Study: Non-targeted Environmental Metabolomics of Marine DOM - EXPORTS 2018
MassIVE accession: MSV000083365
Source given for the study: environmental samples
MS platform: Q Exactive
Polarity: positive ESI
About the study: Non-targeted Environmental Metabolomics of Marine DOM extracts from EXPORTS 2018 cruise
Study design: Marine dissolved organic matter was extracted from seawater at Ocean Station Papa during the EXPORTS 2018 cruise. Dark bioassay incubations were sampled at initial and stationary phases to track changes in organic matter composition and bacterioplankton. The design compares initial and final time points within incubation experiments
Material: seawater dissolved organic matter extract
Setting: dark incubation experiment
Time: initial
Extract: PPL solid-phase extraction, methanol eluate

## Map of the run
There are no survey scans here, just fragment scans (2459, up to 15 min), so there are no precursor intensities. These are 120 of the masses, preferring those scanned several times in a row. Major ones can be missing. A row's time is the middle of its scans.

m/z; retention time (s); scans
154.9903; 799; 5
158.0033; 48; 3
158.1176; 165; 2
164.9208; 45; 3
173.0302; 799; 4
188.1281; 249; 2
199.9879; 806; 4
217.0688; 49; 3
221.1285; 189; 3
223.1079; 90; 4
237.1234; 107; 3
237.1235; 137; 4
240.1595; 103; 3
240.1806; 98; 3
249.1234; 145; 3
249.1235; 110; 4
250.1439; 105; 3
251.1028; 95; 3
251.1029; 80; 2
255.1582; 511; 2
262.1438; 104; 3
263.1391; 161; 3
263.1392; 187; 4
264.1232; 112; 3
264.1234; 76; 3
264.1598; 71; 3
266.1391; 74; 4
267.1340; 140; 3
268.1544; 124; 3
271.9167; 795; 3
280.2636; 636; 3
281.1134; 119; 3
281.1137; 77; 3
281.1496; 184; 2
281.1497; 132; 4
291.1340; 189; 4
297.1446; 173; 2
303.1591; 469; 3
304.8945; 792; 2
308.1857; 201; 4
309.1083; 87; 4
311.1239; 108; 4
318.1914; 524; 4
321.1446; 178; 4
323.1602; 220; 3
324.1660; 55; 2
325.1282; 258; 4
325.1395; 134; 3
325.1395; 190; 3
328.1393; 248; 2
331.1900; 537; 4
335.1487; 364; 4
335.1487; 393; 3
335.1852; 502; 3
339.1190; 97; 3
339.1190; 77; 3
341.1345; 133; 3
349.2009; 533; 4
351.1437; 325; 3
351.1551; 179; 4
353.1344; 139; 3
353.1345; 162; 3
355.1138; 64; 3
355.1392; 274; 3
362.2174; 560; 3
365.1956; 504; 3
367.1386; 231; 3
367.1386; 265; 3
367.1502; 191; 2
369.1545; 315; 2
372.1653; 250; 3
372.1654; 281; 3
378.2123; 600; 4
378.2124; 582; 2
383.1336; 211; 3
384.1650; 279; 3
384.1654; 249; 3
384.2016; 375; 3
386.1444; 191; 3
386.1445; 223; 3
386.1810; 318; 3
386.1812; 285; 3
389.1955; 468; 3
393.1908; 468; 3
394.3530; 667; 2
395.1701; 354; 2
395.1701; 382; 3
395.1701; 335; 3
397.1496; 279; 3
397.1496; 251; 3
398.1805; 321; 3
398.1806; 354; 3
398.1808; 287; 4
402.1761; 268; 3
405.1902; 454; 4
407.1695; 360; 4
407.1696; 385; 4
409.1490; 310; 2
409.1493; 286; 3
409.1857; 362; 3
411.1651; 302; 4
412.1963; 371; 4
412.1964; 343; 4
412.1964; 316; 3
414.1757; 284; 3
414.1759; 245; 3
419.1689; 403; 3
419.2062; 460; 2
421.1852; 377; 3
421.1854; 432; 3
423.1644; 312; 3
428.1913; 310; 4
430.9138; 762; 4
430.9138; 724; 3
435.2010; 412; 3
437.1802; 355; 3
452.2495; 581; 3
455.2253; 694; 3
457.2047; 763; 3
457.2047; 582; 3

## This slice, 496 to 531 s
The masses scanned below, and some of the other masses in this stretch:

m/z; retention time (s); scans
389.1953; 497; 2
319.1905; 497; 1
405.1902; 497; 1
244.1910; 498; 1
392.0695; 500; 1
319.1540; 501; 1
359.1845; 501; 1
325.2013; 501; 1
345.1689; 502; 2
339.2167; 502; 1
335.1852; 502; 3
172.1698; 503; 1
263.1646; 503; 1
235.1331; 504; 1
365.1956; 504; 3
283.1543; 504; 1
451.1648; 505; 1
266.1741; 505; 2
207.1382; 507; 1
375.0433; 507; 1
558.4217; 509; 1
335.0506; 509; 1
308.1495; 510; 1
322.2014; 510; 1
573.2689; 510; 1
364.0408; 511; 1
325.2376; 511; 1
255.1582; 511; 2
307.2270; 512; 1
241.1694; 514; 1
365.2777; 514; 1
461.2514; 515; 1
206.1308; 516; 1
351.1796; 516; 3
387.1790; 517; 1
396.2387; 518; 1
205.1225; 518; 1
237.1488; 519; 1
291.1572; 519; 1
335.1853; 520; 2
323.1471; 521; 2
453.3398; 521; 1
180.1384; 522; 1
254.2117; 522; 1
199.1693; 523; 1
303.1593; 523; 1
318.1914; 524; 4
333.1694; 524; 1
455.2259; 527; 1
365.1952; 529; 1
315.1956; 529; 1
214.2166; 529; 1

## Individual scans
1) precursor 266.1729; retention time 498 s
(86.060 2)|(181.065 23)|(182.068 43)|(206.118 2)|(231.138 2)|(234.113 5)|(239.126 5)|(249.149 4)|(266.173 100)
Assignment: Ion formula C13H25NNaO3+; adduct and structure open. This ion alone may not settle the call.

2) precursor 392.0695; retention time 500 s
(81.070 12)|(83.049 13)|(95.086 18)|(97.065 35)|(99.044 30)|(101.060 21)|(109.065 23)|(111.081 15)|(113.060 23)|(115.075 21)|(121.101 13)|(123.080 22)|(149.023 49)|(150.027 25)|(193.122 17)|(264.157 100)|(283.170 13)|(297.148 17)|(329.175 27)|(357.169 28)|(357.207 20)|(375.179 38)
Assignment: Fragments with one fitting formula: 121.101 C9H13+, 115.075 C6H11O2+, 113.060 C6H9O2+, 111.081 C7H11O+, 109.065 C7H9O+, 101.060 C5H9O2+, 99.044 C5H7O2+, 97.065 C6H9O+, 95.086 C7H11+, 83.049 C5H7O+, 81.070 C6H9+. No confident formula. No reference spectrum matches.

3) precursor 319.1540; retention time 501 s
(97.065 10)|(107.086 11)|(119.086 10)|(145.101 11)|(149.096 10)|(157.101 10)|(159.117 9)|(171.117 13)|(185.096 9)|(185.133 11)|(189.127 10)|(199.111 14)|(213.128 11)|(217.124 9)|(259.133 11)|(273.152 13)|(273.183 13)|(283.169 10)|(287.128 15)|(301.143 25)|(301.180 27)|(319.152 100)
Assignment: Ion formula C18H23O5+; adduct and structure open.
Fragment ions:
97.065 = C6H9O+
107.086 = C8H11+
119.086 = C9H11+
145.101 = C11H13+
149.096 = C10H13O+
157.101 = C12H13+
159.117 = C12H15+
171.117 = C13H15+
185.096 = C13H13O+
185.133 = C14H17+
189.127 = C13H17O+
199.111 = C14H15O+
213.128 = C15H17O+
259.133 = C16H19O3+
287.128 = C17H19O4+
301.143 = C18H21O4+
319.152 = precursor

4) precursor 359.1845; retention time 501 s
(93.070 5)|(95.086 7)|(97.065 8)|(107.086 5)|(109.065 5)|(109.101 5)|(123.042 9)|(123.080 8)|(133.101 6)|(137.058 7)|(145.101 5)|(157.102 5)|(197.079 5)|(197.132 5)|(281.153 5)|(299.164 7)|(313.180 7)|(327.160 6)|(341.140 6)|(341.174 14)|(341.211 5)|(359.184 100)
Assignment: Tentative composition C21H27O5+. This scan alone may not settle the call.
Fragment ions:
93.070 = C7H9+
95.086 = C7H11+
97.065 = C6H9O+
107.086 = C8H11+
109.065 = C7H9O+
109.101 = C8H13+
133.101 = C10H13+
145.101 = C11H13+
157.102 = C12H13+
197.132 = C15H17+
281.153 = C19H21O2+
299.164 = C19H23O3+
313.180 = C20H25O3+
327.160 = C20H23O4+
341.174 = C21H25O4+
359.184 = precursor

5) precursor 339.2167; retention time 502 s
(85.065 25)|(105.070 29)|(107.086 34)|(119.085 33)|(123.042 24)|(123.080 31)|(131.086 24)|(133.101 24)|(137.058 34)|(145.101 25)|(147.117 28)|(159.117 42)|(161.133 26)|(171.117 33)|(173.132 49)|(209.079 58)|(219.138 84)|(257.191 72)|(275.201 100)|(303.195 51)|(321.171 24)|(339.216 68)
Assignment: Tentative composition C19H31O5+. This spectrum alone may not be enough to confirm it.
Fragment ions:
85.065 = C5H9O+
105.070 = C8H9+
107.086 = C8H11+
119.085 = C9H11+
131.086 = C10H11+
133.101 = C10H13+
145.101 = C11H13+
147.117 = C11H15+
159.117 = C12H15+
161.133 = C12H17+
171.117 = C13H15+
173.132 = C13H17+
219.138 = C14H19O2+
275.201 = C18H27O2+
303.195 = C19H27O3+
339.216 = precursor

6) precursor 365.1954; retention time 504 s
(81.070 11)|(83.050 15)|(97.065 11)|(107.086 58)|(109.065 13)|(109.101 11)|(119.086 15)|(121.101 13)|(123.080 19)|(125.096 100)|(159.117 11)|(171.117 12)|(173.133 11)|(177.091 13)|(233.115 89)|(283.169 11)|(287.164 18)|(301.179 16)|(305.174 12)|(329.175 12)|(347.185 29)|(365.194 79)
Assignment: Ion C20H29O6+, likely [M+H]+ of C20H28O6; structure open.
Fragment ions:
81.070 = C6H9+
83.050 = C5H7O+
97.065 = C6H9O+
107.086 = C8H11+
109.065 = C7H9O+
109.101 = C8H13+
119.086 = C9H11+
121.101 = C9H13+
125.096 = C8H13O+
159.117 = C12H15+
171.117 = C13H15+
173.133 = C13H17+
177.091 = C11H13O2+
283.169 = C19H23O2+
287.164 = C18H23O3+
301.179 = C19H25O3+
305.174 = C18H25O4+
329.175 = C20H25O4+
347.185 = C20H27O5+
365.194 = precursor

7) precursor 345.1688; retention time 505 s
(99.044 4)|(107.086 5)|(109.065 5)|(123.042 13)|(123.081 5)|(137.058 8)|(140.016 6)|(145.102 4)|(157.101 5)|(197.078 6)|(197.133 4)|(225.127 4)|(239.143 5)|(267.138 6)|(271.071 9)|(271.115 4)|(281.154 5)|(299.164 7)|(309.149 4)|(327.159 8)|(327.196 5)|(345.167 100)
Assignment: Mass differences fit H2O to 327.159, 2 H2O to 309.149, CH2O2 to 299.164, CH2O2 + H2O to 281.154. Fragments with one fitting formula: 157.101 C12H13+, 145.102 C11H13+, 109.065 C7H9O+, 107.086 C8H11+, 99.044 C5H7O2+. No confident formula. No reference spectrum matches.

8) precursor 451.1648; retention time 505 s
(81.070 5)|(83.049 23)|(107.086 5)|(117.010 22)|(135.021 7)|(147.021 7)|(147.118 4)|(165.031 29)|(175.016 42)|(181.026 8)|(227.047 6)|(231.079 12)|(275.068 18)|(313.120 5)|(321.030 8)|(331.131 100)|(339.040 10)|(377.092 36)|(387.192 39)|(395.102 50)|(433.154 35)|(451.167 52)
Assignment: Tentative composition C19H33O8P2+.
Fragment ions:
81.070 = C6H9+
83.049 = C5H7O+
107.086 = C8H11+
135.021 = C4H8O3P+
147.021 = C5H8O3P+
147.118 = C11H15+
165.031 = C5H10O4P+
175.016 = C6H8O4P+
181.026 = C5H10O5P+
227.047 = C10H12O4P+
231.079 = C10H16O4P+
313.120 = C15H22O5P+
339.040 = C11H17O8P2+
377.092 = C15H23O7P2+
395.102 = C15H25O8P2+
433.154 = C19H31O7P2+
451.167 = precursor

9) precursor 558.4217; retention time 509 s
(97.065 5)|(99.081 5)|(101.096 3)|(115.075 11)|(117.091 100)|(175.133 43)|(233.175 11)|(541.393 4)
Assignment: [M+NH4]+ of C27H56O10; best candidate, uncertain: PPG (9), CC(O)COC(C)COC(C)COC(C)COC(C)COC(C)COC(C)COC(C)COC(C)CO.
Fragment ions:
97.065 = C6H9O+
99.081 = C6H11O+
115.075 = C6H11O2+
117.091 = C6H13O2+
175.133 = C9H19O3+
233.175 = C12H25O4+
Possible structures for C27H56O10 [M+NH4]+ (probability):
PPG (9), CC(O)COC(C)COC(C)COC(C)COC(C)COC(C)COC(C)COC(C)COC(C)CO (0.67)
not listed (0.33)

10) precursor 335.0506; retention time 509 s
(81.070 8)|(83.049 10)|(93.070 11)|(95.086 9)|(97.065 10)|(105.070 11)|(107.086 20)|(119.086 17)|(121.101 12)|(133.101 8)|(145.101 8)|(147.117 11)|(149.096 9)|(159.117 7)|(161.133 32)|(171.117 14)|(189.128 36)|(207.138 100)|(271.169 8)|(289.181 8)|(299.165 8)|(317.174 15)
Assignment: Fragments with one fitting formula: 133.101 C10H13+, 121.101 C9H13+, 119.086 C9H11+, 107.086 C8H11+, 105.070 C8H9+, 97.065 C6H9O+, 95.086 C7H11+, 93.070 C7H9+, 83.049 C5H7O+, 81.070 C6H9+. No confident formula. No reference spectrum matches.

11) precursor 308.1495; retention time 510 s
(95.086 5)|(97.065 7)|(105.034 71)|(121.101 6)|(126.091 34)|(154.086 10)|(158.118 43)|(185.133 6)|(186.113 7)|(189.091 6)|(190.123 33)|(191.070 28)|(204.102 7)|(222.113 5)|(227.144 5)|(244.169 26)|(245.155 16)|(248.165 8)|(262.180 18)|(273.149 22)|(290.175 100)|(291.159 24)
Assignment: Fragments with one fitting formula: 158.118 C8H16NO2+, 154.086 C8H12NO2+, 126.091 C7H12NO+, 121.101 C9H13+, 97.065 C6H9O+, 95.086 C7H11+. No confident formula. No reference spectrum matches.

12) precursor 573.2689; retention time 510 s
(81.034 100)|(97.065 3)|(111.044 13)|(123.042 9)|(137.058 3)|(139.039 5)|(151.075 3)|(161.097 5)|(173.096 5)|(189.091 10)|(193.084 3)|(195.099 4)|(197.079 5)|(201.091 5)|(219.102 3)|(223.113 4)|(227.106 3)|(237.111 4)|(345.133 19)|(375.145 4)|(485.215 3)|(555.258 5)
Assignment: Ion C31H41O10+, likely [M+H]+ of C31H40O10; structure open.
Fragment ions:
81.034 = C5H5O+
111.044 = C6H7O2+
139.039 = C7H7O3+
161.097 = C11H13O+
173.096 = C12H13O+
189.091 = C12H13O2+
201.091 = C13H13O2+
345.133 = C19H21O6+
555.258 = C31H39O9+

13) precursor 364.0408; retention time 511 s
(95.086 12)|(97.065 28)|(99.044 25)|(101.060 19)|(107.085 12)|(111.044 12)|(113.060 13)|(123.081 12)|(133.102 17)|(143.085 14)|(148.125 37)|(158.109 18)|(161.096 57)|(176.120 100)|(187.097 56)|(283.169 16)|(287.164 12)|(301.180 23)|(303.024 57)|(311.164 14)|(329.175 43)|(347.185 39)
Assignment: Fragments with one fitting formula: 143.085 C11H11+, 133.102 C10H13+, 113.060 C6H9O2+, 111.044 C6H7O2+, 107.085 C8H11+, 101.060 C5H9O2+, 99.044 C5H7O2+, 97.065 C6H9O+, 95.086 C7H11+. No confident formula. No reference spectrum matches.

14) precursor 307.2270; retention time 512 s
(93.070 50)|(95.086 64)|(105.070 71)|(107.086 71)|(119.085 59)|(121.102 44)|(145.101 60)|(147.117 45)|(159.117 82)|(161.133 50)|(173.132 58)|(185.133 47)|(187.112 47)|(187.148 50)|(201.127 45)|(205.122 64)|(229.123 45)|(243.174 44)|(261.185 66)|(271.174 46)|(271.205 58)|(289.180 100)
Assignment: Ion C19H31O3+, likely [M+H]+ of C19H30O3; structure open.
Fragment ions:
93.070 = C7H9+
95.086 = C7H11+
105.070 = C8H9+
107.086 = C8H11+
119.085 = C9H11+
121.102 = C9H13+
145.101 = C11H13+
147.117 = C11H15+
159.117 = C12H15+
161.133 = C12H17+
173.132 = C13H17+
187.148 = C14H19+
205.122 = C13H17O2+
243.174 = C17H23O+
261.185 = C17H25O2+
271.205 = C19H27O+
Possible structures for C19H30O3 [M+H]+ (probability):
Xylarinorditerpene H, CC12CCOC1C1=CCC3C(C)(O)C(O)CCC3(C)C1CC2 (0.06)
C=C1C(O)CC2C(C)(CO)CCCC2(C)C1CC=C(C)C=O (0.05)
Oxandrolone, CC12COC(=O)CC1CCC1C2CCC2(C)C1CCC2(C)O (0.05)
not listed (0.84)

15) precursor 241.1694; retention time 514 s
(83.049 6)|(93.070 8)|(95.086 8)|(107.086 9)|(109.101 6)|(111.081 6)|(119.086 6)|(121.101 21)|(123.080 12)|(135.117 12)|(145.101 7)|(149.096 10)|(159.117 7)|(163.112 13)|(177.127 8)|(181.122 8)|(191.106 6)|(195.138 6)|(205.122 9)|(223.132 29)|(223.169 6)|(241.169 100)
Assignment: Fragments with one fitting formula: 159.117 C12H15+, 145.101 C11H13+, 135.117 C10H15+, 121.101 C9H13+, 119.086 C9H11+, 109.101 C8H13+, 107.086 C8H11+, 95.086 C7H11+, 93.070 C7H9+. No confident formula. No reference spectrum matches.

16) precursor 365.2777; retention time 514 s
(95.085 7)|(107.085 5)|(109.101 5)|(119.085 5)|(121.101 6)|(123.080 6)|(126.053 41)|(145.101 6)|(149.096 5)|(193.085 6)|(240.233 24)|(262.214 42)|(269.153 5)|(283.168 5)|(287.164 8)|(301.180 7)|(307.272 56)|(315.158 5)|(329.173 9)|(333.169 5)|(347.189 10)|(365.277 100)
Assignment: Tentatively Lauramidopropyl betaine, CCCCCCCCCCCC(=O)NCCC[N+](C)(C)CC(=O)[O-] or a related isomer (C19H38N2O3, [M+Na]+). This scan alone may not settle the call.
Fragment ions:
95.085 = C7H11+
107.085 = C8H11+
109.101 = C8H13+
119.085 = C9H11+
121.101 = C9H13+
126.053 = C4H9NNaO2+
145.101 = C11H13+
149.096 = C10H13O+
193.085 = C9H14NaO3+
240.233 = C15H30NO+
262.214 = C15H29NNaO+
307.272 = C17H36N2NaO+
365.277 = precursor

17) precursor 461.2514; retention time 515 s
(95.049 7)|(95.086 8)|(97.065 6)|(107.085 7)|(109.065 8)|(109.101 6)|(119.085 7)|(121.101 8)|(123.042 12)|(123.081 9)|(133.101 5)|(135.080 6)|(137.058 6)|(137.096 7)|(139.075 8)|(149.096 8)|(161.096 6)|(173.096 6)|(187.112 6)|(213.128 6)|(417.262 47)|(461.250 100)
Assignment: Tentative composition C24H38NaO7+.
Fragment ions:
95.049 = C6H7O+
95.086 = C7H11+
97.065 = C6H9O+
107.085 = C8H11+
109.065 = C7H9O+
109.101 = C8H13+
119.085 = C9H11+
121.101 = C9H13+
123.042 = C5H8NaO2+
133.101 = C10H13+
135.080 = C9H11O+
137.058 = C6H10NaO2+
137.096 = C9H13O+
139.075 = C8H11O2+
149.096 = C10H13O+
161.096 = C11H13O+
173.096 = C12H13O+
187.112 = C13H15O+
213.128 = C15H17O+
417.262 = C23H38NaO5+
461.250 = precursor

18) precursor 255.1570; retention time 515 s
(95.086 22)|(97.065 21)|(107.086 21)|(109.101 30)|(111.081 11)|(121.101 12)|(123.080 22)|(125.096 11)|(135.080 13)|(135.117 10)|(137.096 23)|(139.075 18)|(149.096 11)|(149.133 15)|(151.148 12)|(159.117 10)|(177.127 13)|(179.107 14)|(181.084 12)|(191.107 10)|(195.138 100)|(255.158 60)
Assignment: Ion C12H24NaO4+, likely [M+Na]+ of C12H24O4; structure open. This scan alone may not settle the call.
Fragment ions:
95.086 = C7H11+
97.065 = C6H9O+
107.086 = C8H11+
109.101 = C8H13+
111.081 = C7H11O+
121.101 = C9H13+
125.096 = C8H13O+
135.080 = C9H11O+
135.117 = C10H15+
137.096 = C9H13O+
139.075 = C8H11O2+
149.096 = C10H13O+
149.133 = C11H17+
151.148 = C11H19+
159.117 = C12H15+
177.127 = C12H17O+
181.084 = C8H14NaO3+
195.138 = C12H19O2+
255.158 = precursor

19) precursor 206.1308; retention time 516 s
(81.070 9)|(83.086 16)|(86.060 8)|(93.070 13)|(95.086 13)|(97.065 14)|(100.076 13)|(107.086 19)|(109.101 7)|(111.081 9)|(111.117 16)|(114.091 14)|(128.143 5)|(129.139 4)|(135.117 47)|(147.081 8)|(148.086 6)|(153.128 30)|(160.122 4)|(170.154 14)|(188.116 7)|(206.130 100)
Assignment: Tentative composition C10H21ClNO+.
Fragment ions:
81.070 = C6H9+
83.086 = C6H11+
86.060 = C4H8NO+
93.070 = C7H9+
95.086 = C7H11+
97.065 = C6H9O+
100.076 = C5H10NO+
107.086 = C8H11+
109.101 = C8H13+
111.081 = C7H11O+
111.117 = C8H15+
114.091 = C6H12NO+
128.143 = C8H18N+
170.154 = C10H20NO+
206.130 = precursor

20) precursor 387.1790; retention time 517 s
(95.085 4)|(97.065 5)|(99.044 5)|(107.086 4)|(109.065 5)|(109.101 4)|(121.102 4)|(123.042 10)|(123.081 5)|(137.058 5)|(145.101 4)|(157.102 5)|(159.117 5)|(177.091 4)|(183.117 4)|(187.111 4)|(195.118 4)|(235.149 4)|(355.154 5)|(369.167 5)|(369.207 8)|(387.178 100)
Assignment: Tentative composition C20H28NaO6+. This scan alone may not settle the call.
Fragment ions:
95.085 = C7H11+
97.065 = C6H9O+
99.044 = C5H7O2+
107.086 = C8H11+
109.065 = C7H9O+
109.101 = C8H13+
121.102 = C9H13+
123.042 = C5H8NaO2+
137.058 = C6H10NaO2+
145.101 = C11H13+
157.102 = C12H13+
159.117 = C12H15+
177.091 = C11H13O2+
183.117 = C14H15+
187.111 = C13H15O+
195.118 = C15H15+
235.149 = C18H19+
369.167 = C20H26NaO5+
387.178 = precursor

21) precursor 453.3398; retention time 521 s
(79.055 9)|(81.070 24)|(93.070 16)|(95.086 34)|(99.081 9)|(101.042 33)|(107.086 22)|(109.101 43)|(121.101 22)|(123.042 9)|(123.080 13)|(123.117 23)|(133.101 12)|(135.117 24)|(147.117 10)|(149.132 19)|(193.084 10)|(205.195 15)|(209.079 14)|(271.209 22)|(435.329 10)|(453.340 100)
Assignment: Mass differences fit H2O to 435.329. Ranked ion formulas (unconfirmed): C27H49O3S+, score 0.62. Under C27H49O3S+: fragments: 435.329 C27H47O2S+, 271.209 C16H31OS+, 205.195 C15H25+, 149.132 C11H17+, 147.117 C11H15+, 135.117 C10H15+, 133.101 C10H13+, 123.117 C9H15+, 121.101 C9H13+, 109.101 C8H13+, 107.086 C8H11+, 101.042 C5H9S+, 99.081 C6H11O+, 95.086 C7H11+, 93.070 C7H9+, 81.070 C6H9+, 79.055 C6H7+. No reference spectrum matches.

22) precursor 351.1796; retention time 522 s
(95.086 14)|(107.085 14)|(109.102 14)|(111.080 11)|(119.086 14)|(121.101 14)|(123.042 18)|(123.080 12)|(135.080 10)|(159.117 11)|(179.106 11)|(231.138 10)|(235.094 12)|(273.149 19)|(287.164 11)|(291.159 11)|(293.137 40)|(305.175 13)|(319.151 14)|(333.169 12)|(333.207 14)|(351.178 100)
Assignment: Mass differences fit H2O to 333.169, CH2O2 to 305.175, C2H4O2 to 291.159, CH2O2 + H2O to 287.164. Fragments with one fitting formula: 135.080 C9H11O+, 119.086 C9H11+, 111.080 C7H11O+, 109.102 C8H13+, 107.085 C8H11+, 95.086 C7H11+. No confident formula. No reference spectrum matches.

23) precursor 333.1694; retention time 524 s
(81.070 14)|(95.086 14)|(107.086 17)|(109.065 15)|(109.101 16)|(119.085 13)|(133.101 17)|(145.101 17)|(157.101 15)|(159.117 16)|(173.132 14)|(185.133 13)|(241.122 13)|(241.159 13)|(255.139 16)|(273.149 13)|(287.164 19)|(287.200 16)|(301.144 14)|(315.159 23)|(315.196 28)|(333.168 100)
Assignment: Ion formula C19H25O5+; adduct and structure open.
Fragment ions:
81.070 = C6H9+
95.086 = C7H11+
107.086 = C8H11+
109.065 = C7H9O+
109.101 = C8H13+
119.085 = C9H11+
133.101 = C10H13+
145.101 = C11H13+
157.101 = C12H13+
159.117 = C12H15+
173.132 = C13H17+
185.133 = C14H17+
241.122 = C16H17O2+
241.159 = C17H21O+
273.149 = C17H21O3+
287.164 = C18H23O3+
301.144 = C18H21O4+
315.159 = C19H23O4+
333.168 = precursor

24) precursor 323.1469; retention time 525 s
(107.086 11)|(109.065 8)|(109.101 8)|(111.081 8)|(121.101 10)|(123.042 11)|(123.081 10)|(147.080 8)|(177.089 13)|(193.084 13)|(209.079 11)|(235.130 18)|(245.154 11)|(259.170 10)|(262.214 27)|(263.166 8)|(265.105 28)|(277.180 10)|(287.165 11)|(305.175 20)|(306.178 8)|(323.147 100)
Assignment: Ion C15H24NaO6+, likely [M+Na]+ of C15H24O6; structure open.
Fragment ions:
107.086 = C8H11+
109.065 = C7H9O+
109.101 = C8H13+
111.081 = C7H11O+
121.101 = C9H13+
123.042 = C5H8NaO2+
147.080 = C10H11O+
177.089 = C9H14NaO2+
193.084 = C9H14NaO3+
209.079 = C9H14NaO4+
235.130 = C12H20NaO3+
265.105 = C12H18NaO5+
323.147 = precursor

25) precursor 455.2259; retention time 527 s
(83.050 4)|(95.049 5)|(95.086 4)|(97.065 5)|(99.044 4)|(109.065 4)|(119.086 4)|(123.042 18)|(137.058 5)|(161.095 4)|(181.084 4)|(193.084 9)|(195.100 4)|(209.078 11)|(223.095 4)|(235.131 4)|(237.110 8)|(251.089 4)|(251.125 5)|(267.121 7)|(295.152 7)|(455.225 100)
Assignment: Ion C21H36NaO9+, likely [M+Na]+ of C21H36O9; structure open.
Fragment ions:
83.050 = C5H7O+
95.049 = C6H7O+
95.086 = C7H11+
97.065 = C6H9O+
99.044 = C5H7O2+
109.065 = C7H9O+
119.086 = C9H11+
123.042 = C5H8NaO2+
137.058 = C6H10NaO2+
181.084 = C8H14NaO3+
193.084 = C9H14NaO3+
195.100 = C9H16NaO3+
209.078 = C9H14NaO4+
223.095 = C10H16NaO4+
235.131 = C12H20NaO3+
237.110 = C11H18NaO4+
251.089 = C11H16NaO5+
251.125 = C12H20NaO4+
267.121 = C12H20NaO5+
295.152 = C14H24NaO5+
455.225 = precursor

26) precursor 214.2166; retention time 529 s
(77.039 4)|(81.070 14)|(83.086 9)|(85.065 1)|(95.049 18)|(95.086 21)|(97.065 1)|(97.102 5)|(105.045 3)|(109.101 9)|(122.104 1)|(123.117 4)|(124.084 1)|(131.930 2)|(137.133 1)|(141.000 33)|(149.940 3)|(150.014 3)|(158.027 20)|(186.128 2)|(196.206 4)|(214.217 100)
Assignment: Ion C13H28NO+, likely [M+H]+ of C13H27NO; structure open.

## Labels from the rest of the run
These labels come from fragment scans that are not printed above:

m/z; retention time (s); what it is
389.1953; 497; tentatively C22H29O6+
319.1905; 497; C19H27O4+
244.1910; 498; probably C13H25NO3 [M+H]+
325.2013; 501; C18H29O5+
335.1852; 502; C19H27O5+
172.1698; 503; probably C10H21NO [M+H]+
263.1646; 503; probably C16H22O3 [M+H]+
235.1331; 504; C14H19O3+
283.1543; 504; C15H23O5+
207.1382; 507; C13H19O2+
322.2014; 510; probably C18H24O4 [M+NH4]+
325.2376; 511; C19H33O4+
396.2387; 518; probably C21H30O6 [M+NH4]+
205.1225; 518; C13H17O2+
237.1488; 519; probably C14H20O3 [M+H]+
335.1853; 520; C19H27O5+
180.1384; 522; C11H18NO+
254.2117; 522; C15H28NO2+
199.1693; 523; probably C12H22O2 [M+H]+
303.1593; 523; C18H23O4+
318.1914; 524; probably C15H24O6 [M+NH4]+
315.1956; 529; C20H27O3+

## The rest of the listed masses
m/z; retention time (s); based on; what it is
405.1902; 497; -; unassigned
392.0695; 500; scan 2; unassigned
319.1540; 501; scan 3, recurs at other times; C18H23O5+ (perhaps background, or a peak's tail)
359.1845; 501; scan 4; tentatively C21H27O5+
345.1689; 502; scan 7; unassigned
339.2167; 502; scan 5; tentatively C19H31O5+
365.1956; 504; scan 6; probably C20H28O6 [M+H]+
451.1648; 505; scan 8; tentatively C19H33O8P2+
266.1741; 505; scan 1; probably C13H25NNaO3+
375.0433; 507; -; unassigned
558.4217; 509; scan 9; tentatively PPG (9), C27H56O10 [M+NH4]+, usually a lab contaminant
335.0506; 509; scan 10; unassigned
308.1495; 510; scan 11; unassigned
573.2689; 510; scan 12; probably C31H40O10 [M+H]+
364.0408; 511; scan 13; unassigned
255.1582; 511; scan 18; probably C12H24O4 [M+Na]+
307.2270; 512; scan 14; probably C19H30O3 [M+H]+
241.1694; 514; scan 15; unassigned
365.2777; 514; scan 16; tentatively Lauramidopropyl betaine or an isomer, C19H38N2O3 [M+Na]+, usually a lab contaminant
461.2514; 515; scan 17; tentatively C24H38NaO7+
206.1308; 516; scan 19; tentatively C10H21ClNO+
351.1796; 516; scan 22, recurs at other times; unassigned (perhaps background, or a peak's tail)
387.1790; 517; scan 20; tentatively C20H28NaO6+
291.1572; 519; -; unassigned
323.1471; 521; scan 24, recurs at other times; probably C15H24O6 [M+Na]+ (perhaps background, or a peak's tail)
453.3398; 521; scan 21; unassigned
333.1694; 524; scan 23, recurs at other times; C19H25O5+ (perhaps background, or a peak's tail)
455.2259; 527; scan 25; probably C21H36O9 [M+Na]+
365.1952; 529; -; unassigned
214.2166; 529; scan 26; probably C13H27NO [M+H]+